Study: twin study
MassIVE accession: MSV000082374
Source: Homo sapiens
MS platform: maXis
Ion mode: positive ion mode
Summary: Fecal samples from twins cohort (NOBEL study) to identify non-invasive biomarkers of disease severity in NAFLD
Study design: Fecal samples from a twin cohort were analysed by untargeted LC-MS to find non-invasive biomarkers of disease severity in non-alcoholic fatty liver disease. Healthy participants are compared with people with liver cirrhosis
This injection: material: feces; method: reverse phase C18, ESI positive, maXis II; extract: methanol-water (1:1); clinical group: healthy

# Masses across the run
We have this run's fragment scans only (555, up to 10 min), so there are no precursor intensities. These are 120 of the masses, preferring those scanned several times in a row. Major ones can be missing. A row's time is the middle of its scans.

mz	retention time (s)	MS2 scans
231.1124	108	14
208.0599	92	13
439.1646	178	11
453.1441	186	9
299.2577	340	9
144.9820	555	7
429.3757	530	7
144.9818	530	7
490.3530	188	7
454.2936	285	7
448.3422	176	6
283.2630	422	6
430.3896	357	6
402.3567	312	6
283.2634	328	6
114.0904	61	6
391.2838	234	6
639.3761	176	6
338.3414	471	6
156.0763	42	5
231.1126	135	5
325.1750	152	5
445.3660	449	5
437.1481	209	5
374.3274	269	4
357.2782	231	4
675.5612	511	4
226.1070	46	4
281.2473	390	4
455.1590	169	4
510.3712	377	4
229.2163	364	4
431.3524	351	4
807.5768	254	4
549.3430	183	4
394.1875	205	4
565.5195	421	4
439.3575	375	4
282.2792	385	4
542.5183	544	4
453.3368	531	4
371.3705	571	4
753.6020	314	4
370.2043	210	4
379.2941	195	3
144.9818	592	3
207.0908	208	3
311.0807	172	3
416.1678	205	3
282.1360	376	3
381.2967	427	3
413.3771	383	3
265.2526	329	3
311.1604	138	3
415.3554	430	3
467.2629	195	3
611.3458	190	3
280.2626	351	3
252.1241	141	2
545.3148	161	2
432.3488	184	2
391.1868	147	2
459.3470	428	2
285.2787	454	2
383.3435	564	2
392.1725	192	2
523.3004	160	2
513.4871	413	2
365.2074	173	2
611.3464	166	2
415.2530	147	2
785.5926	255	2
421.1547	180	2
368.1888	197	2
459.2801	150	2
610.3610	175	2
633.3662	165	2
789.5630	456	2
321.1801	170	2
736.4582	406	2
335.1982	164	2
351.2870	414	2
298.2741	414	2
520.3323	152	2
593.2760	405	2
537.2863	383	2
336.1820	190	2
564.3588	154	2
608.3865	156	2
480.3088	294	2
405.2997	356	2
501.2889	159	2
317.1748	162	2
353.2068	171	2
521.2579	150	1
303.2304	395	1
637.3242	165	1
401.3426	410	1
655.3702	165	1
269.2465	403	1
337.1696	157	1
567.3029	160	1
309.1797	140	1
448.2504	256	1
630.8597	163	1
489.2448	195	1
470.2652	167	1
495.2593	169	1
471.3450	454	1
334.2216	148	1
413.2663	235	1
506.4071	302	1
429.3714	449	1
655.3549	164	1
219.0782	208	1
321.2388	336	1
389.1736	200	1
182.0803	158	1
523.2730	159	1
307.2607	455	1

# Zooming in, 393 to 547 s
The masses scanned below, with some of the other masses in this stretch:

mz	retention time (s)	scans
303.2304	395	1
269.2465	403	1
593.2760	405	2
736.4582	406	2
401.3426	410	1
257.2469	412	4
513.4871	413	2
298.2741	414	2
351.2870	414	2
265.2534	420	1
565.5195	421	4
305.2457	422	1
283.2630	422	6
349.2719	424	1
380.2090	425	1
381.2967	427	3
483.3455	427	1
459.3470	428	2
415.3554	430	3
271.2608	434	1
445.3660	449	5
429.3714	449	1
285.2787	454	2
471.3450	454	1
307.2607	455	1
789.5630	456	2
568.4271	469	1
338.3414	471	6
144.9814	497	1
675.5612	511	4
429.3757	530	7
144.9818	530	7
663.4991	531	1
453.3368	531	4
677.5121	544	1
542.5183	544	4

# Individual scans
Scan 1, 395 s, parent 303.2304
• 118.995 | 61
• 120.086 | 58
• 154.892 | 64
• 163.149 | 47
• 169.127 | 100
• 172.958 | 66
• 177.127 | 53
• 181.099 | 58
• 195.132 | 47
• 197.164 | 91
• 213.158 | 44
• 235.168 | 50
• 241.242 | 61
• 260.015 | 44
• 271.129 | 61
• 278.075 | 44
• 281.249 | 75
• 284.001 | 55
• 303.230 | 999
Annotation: Tentative composition C18H32NaO2+. A better scan would help confirm this.

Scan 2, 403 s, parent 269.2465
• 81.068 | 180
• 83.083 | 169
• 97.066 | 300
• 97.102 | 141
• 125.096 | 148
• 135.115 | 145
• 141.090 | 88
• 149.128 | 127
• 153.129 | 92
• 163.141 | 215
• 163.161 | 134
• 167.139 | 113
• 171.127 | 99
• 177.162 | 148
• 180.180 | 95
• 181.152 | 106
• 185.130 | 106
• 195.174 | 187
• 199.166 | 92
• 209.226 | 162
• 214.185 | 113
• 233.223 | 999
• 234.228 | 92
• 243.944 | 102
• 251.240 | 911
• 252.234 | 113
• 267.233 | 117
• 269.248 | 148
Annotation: Tentative composition C17H33O2+.

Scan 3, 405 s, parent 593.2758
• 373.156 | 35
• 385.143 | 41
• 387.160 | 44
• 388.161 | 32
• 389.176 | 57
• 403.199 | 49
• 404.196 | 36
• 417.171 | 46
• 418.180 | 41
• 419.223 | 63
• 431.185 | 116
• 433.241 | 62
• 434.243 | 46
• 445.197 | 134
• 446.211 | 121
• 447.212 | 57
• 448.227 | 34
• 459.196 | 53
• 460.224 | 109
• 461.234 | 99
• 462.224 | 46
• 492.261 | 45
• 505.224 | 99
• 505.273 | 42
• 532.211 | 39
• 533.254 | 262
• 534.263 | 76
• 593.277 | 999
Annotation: Tentative composition C35H37N4O5+. A better scan would help confirm this.
Annotated peaks: 403.199 C25H27N2O3+; 404.196 C24H26N3O3+; 418.180 C29H24NO2+; 434.243 C26H32N3O3+; 445.197 C28H29O5+; 446.211 C31H28NO2+; 448.227 C31H30NO2+; 459.196 C32H27O3+; 461.234 C30H29N4O+; 462.224 C28H32NO5+; 505.224 C31H29N4O3+; 505.273 C33H35N3O2+•; 532.211 C34H30NO5+; 533.254 C33H33N4O3+; 593.277 C35H37N4O5+ (precursor)

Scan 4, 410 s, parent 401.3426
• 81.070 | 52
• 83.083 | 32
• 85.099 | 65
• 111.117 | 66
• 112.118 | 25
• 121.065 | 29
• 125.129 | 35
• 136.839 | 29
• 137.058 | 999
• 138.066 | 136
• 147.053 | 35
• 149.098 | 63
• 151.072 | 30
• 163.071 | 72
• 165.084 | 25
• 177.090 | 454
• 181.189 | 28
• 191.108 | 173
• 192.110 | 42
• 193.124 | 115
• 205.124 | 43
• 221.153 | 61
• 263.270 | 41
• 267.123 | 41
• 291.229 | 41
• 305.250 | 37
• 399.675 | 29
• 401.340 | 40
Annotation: Tentative composition C27H45O2+. A better scan would help confirm this. Some main peaks are unassigned, so the spectrum may be mixed.

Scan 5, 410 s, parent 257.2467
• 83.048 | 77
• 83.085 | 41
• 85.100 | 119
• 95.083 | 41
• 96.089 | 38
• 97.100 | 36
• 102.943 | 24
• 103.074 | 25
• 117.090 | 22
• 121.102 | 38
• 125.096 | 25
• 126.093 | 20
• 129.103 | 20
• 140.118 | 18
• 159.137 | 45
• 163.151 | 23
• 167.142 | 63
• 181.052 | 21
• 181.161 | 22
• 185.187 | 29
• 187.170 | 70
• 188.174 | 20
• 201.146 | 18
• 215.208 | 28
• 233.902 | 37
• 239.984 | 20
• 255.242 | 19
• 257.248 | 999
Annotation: By mass alone: 97.100 C7H13+, 85.100 C6H13+, 83.085 C6H11+. No formula scored well. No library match.

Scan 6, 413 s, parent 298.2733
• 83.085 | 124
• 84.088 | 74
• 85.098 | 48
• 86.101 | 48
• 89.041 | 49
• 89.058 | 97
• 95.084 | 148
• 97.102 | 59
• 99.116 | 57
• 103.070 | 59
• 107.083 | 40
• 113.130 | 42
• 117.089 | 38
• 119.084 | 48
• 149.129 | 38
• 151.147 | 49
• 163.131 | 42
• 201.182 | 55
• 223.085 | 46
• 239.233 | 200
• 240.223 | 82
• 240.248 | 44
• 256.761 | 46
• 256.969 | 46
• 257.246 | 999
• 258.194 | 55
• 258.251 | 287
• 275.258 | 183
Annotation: The ion is C18H36NO2+. A better scan would help confirm this.
Annotated peaks: 83.085 C6H11+; 95.084 C7H11+; 99.116 C7H15+; 119.084 C9H11+; 151.147 C11H19+; 257.246 C16H33O2+

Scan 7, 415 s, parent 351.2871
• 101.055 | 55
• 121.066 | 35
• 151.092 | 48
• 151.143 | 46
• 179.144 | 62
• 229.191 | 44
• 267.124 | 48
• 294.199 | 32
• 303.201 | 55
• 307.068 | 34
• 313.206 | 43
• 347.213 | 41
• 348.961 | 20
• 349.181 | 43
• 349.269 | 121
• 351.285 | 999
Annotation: Tentative composition C20H40NaO3+. This ion alone may not settle the call.

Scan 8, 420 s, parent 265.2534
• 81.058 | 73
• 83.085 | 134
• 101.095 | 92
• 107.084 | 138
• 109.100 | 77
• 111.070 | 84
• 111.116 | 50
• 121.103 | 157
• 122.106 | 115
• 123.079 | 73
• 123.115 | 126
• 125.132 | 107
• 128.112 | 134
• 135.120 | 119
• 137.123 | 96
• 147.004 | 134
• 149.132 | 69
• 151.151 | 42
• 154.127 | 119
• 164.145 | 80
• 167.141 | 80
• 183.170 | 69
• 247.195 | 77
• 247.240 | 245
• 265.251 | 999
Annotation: Tentative composition C18H33O+. May be an in-source fragment.

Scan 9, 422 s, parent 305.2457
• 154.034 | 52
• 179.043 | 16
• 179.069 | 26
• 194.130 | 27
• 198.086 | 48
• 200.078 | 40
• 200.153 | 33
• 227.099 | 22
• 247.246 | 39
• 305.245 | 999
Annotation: Tentative composition C18H34NaO2+. A better scan would help confirm this.

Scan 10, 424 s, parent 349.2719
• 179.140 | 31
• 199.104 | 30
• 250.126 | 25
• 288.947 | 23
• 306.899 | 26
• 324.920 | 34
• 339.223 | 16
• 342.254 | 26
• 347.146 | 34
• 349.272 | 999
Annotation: Tentative composition C20H38NaO3+. This ion alone may not settle the call.

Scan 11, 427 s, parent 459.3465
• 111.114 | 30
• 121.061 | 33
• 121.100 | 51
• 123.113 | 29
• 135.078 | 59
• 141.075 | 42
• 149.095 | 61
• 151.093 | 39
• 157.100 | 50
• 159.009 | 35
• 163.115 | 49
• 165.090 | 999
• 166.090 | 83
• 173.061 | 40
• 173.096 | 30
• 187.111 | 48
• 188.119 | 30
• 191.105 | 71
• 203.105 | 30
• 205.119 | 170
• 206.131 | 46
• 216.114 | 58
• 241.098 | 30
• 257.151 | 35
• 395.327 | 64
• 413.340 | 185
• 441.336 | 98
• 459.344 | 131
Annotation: C29H47O4+; most likely C29H46O4 as [M+H]+. No structure assigned. Class: Prenol lipids.
Annotated peaks: 121.100 C9H13+; 149.095 C10H13O+; 157.100 C12H13+; 165.090 C10H13O2+; 187.111 C13H15O+; 191.105 C12H15O2+; 395.327 C28H43O+; 413.340 C28H45O2+; 441.336 C29H45O3+; 459.344 C29H47O4+ (precursor)

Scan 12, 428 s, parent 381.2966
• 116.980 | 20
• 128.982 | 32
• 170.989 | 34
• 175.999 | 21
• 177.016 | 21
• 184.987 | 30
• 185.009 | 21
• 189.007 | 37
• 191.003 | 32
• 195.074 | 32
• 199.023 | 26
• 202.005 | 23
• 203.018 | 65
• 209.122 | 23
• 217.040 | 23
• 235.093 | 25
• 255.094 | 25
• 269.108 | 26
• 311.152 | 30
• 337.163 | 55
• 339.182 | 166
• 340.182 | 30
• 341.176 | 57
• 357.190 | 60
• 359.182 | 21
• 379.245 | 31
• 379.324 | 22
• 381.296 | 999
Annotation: The ion is C21H42NaO4+. This ion alone may not settle the call.

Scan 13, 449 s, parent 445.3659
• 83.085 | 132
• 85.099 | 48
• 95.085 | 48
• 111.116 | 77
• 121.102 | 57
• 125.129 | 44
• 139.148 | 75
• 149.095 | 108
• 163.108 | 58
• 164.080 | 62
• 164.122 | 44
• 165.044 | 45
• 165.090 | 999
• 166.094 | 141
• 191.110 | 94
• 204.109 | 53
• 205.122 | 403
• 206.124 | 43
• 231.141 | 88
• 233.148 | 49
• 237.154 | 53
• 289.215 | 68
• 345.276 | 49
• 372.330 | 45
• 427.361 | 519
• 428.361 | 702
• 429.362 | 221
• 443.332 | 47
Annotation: C29H49O3+; most likely C29H48O3 as [M+H]+. No structure assigned. Class: Prenol lipids.
Annotated peaks: 83.085 C6H11+; 95.085 C7H11+; 111.116 C8H15+; 139.148 C10H19+; 149.095 C10H13O+; 165.090 C10H13O2+; 205.122 C13H17O2+; 289.215 C19H29O2+; 345.276 C23H37O2+; 428.361 C29H48O2+•
Candidates for C29H48O3 [M+H]+, with the chance of each: Cc1c(C)c2c(c(C)c1O)CC(=O)C(C)(CCCC(C)CCCC(C)CCCC(C)C)O2 4%; Cc1c(C)c2c(c(C)c1O)CCC(C)(CCCC(C)CCCC(C)CCCC(C)C=O)O2 (in silico) 3%; Cc1c(C)c2c(c(C)c1O)CCC(C)(CCCC(C)CCCC(C)CCCC1(C)CO1)O2 (in silico) 3%; not listed 90%

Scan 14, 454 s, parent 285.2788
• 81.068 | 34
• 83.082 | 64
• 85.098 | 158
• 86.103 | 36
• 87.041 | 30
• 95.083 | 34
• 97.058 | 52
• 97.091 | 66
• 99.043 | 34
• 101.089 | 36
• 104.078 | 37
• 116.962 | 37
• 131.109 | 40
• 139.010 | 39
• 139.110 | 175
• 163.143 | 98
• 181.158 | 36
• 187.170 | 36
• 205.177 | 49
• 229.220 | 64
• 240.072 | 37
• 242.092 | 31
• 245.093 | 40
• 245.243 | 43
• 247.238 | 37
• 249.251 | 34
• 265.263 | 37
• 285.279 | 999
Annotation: Tentative composition C18H37O2+.

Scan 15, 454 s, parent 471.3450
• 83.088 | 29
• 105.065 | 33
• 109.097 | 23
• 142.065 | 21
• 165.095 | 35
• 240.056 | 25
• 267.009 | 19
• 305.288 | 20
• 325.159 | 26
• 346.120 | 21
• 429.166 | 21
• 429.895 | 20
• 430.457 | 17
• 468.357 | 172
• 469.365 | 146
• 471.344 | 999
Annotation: By mass alone: 142.065 C10H8N+, 105.065 C3H9N2O2+. No formula scored well. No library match.

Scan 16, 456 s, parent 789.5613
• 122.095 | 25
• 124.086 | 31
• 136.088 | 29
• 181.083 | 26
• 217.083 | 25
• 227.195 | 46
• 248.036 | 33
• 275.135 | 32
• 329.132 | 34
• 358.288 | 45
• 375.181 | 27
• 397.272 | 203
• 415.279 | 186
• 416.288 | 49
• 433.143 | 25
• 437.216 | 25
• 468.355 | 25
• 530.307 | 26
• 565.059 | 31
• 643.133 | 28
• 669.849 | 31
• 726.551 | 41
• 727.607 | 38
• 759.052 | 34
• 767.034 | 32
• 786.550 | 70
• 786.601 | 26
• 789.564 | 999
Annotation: Tentative composition C48H78NaO7+. A better scan would help confirm this.

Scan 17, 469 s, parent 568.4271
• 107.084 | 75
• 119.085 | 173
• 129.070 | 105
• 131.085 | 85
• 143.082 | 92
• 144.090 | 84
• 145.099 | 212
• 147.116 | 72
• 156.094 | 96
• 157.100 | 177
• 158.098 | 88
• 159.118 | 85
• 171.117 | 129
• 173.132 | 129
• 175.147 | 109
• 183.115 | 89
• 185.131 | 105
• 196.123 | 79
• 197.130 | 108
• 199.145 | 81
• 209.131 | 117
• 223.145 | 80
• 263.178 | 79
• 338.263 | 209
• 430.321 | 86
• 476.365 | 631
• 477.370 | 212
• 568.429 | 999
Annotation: By mass alone: 173.132 C13H17+, 157.100 C12H13+, 147.116 C11H15+, 131.085 C10H11+, 119.085 C9H11+. No formula scored well. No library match.

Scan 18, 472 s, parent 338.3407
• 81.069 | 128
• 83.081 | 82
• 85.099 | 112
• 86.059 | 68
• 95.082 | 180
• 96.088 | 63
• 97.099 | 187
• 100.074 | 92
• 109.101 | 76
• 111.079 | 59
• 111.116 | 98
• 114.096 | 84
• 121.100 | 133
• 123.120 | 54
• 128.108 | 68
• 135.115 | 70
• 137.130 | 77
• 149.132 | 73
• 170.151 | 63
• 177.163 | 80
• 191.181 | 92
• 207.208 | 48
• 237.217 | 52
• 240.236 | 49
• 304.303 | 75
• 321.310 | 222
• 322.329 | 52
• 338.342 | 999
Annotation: The ion is C22H44NO+. A better scan would help confirm this.

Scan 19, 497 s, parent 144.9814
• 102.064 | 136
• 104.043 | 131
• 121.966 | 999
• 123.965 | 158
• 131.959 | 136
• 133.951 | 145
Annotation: Likely inorganic or metal-containing ion.

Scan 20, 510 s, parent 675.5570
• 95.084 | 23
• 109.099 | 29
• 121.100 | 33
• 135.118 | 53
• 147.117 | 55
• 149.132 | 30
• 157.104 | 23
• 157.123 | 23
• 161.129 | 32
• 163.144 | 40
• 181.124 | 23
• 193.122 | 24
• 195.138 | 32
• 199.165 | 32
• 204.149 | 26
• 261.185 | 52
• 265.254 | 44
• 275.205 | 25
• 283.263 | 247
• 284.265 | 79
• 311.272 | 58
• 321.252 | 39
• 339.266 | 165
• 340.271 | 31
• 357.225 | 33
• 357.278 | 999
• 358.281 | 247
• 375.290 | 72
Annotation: C42H75O6+; most likely C42H74O6 as [M+H]+. No structure assigned. Class: Steroids and steroid derivatives.
Annotated peaks: 261.185 C17H25O2+; 283.263 C18H35O2+; 311.272 C23H35+; 339.266 C24H35O+; 357.278 C24H37O2+; 375.290 C24H39O3+
Candidates for C42H74O6 [M+H]+, with the chance of each: CCCCCCC(O)CCCCCCCCCCC(=O)OC1CCC2(C)C(CCC3C2CC(O)C2(C)C(C(C)CCC(=O)O)CCC32)C1 (in silico) 8%; CCCCCCC(O)CCCCCCCCCCC(=O)OC1CCC2(C)C(C1)CC(O)C1C2CCC2(C)C(C(C)CCC(=O)O)CCC12 (in silico) 6%; not listed 86%

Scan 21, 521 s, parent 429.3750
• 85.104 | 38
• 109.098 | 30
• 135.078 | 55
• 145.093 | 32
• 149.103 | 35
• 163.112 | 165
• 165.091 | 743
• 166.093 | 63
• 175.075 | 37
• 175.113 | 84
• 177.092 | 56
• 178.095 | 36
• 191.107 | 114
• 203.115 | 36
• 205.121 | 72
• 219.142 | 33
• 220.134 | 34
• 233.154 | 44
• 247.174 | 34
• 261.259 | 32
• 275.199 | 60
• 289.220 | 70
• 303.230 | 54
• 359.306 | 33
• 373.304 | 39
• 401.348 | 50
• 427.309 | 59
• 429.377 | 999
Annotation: By mass alone: 163.112 C11H15O+. Formula candidates: C29H49O2+ 0.37; C26H53O2S+ 0.09. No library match.

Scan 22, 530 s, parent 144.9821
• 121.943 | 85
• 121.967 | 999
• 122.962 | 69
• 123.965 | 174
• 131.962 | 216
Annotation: Likely inorganic or metal-containing ion.

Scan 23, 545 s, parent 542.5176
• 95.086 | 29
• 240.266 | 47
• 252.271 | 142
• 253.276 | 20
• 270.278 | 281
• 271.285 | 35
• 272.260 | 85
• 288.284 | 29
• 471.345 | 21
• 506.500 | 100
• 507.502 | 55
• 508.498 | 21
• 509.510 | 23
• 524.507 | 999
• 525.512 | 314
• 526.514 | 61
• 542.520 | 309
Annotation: The ion is C33H68NO4+. A better scan would help confirm this.

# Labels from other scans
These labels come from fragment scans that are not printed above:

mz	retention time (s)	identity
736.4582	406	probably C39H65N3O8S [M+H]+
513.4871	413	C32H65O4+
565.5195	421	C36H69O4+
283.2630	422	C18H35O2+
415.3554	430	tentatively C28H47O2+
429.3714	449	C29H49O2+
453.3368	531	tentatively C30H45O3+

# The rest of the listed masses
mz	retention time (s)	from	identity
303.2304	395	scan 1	tentatively C18H32NaO2+
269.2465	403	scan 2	tentatively C17H33O2+
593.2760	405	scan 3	tentatively C35H37N4O5+
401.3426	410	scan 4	tentatively C27H45O2+ (the spectrum may be mixed)
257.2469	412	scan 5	unknown
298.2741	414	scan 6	probably C18H36NO2+
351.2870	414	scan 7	tentatively C20H40NaO3+
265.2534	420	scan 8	tentatively C18H33O+
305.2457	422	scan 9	tentatively C18H34NaO2+
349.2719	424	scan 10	tentatively C20H38NaO3+
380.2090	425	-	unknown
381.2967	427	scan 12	probably C21H42NaO4+
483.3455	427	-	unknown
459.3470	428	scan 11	probably C29H46O4 [M+H]+
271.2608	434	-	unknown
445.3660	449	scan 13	probably C29H48O3 [M+H]+
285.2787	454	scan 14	tentatively C18H37O2+
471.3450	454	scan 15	unknown
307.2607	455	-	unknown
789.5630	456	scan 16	tentatively C48H78NaO7+
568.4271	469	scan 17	unknown
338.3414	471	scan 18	probably C22H44NO+
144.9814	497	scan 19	probably an inorganic or metal-containing ion
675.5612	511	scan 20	probably C42H74O6 [M+H]+
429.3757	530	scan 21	unknown
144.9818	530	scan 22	probably an inorganic or metal-containing ion
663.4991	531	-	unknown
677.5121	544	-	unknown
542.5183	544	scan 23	probably C33H68NO4+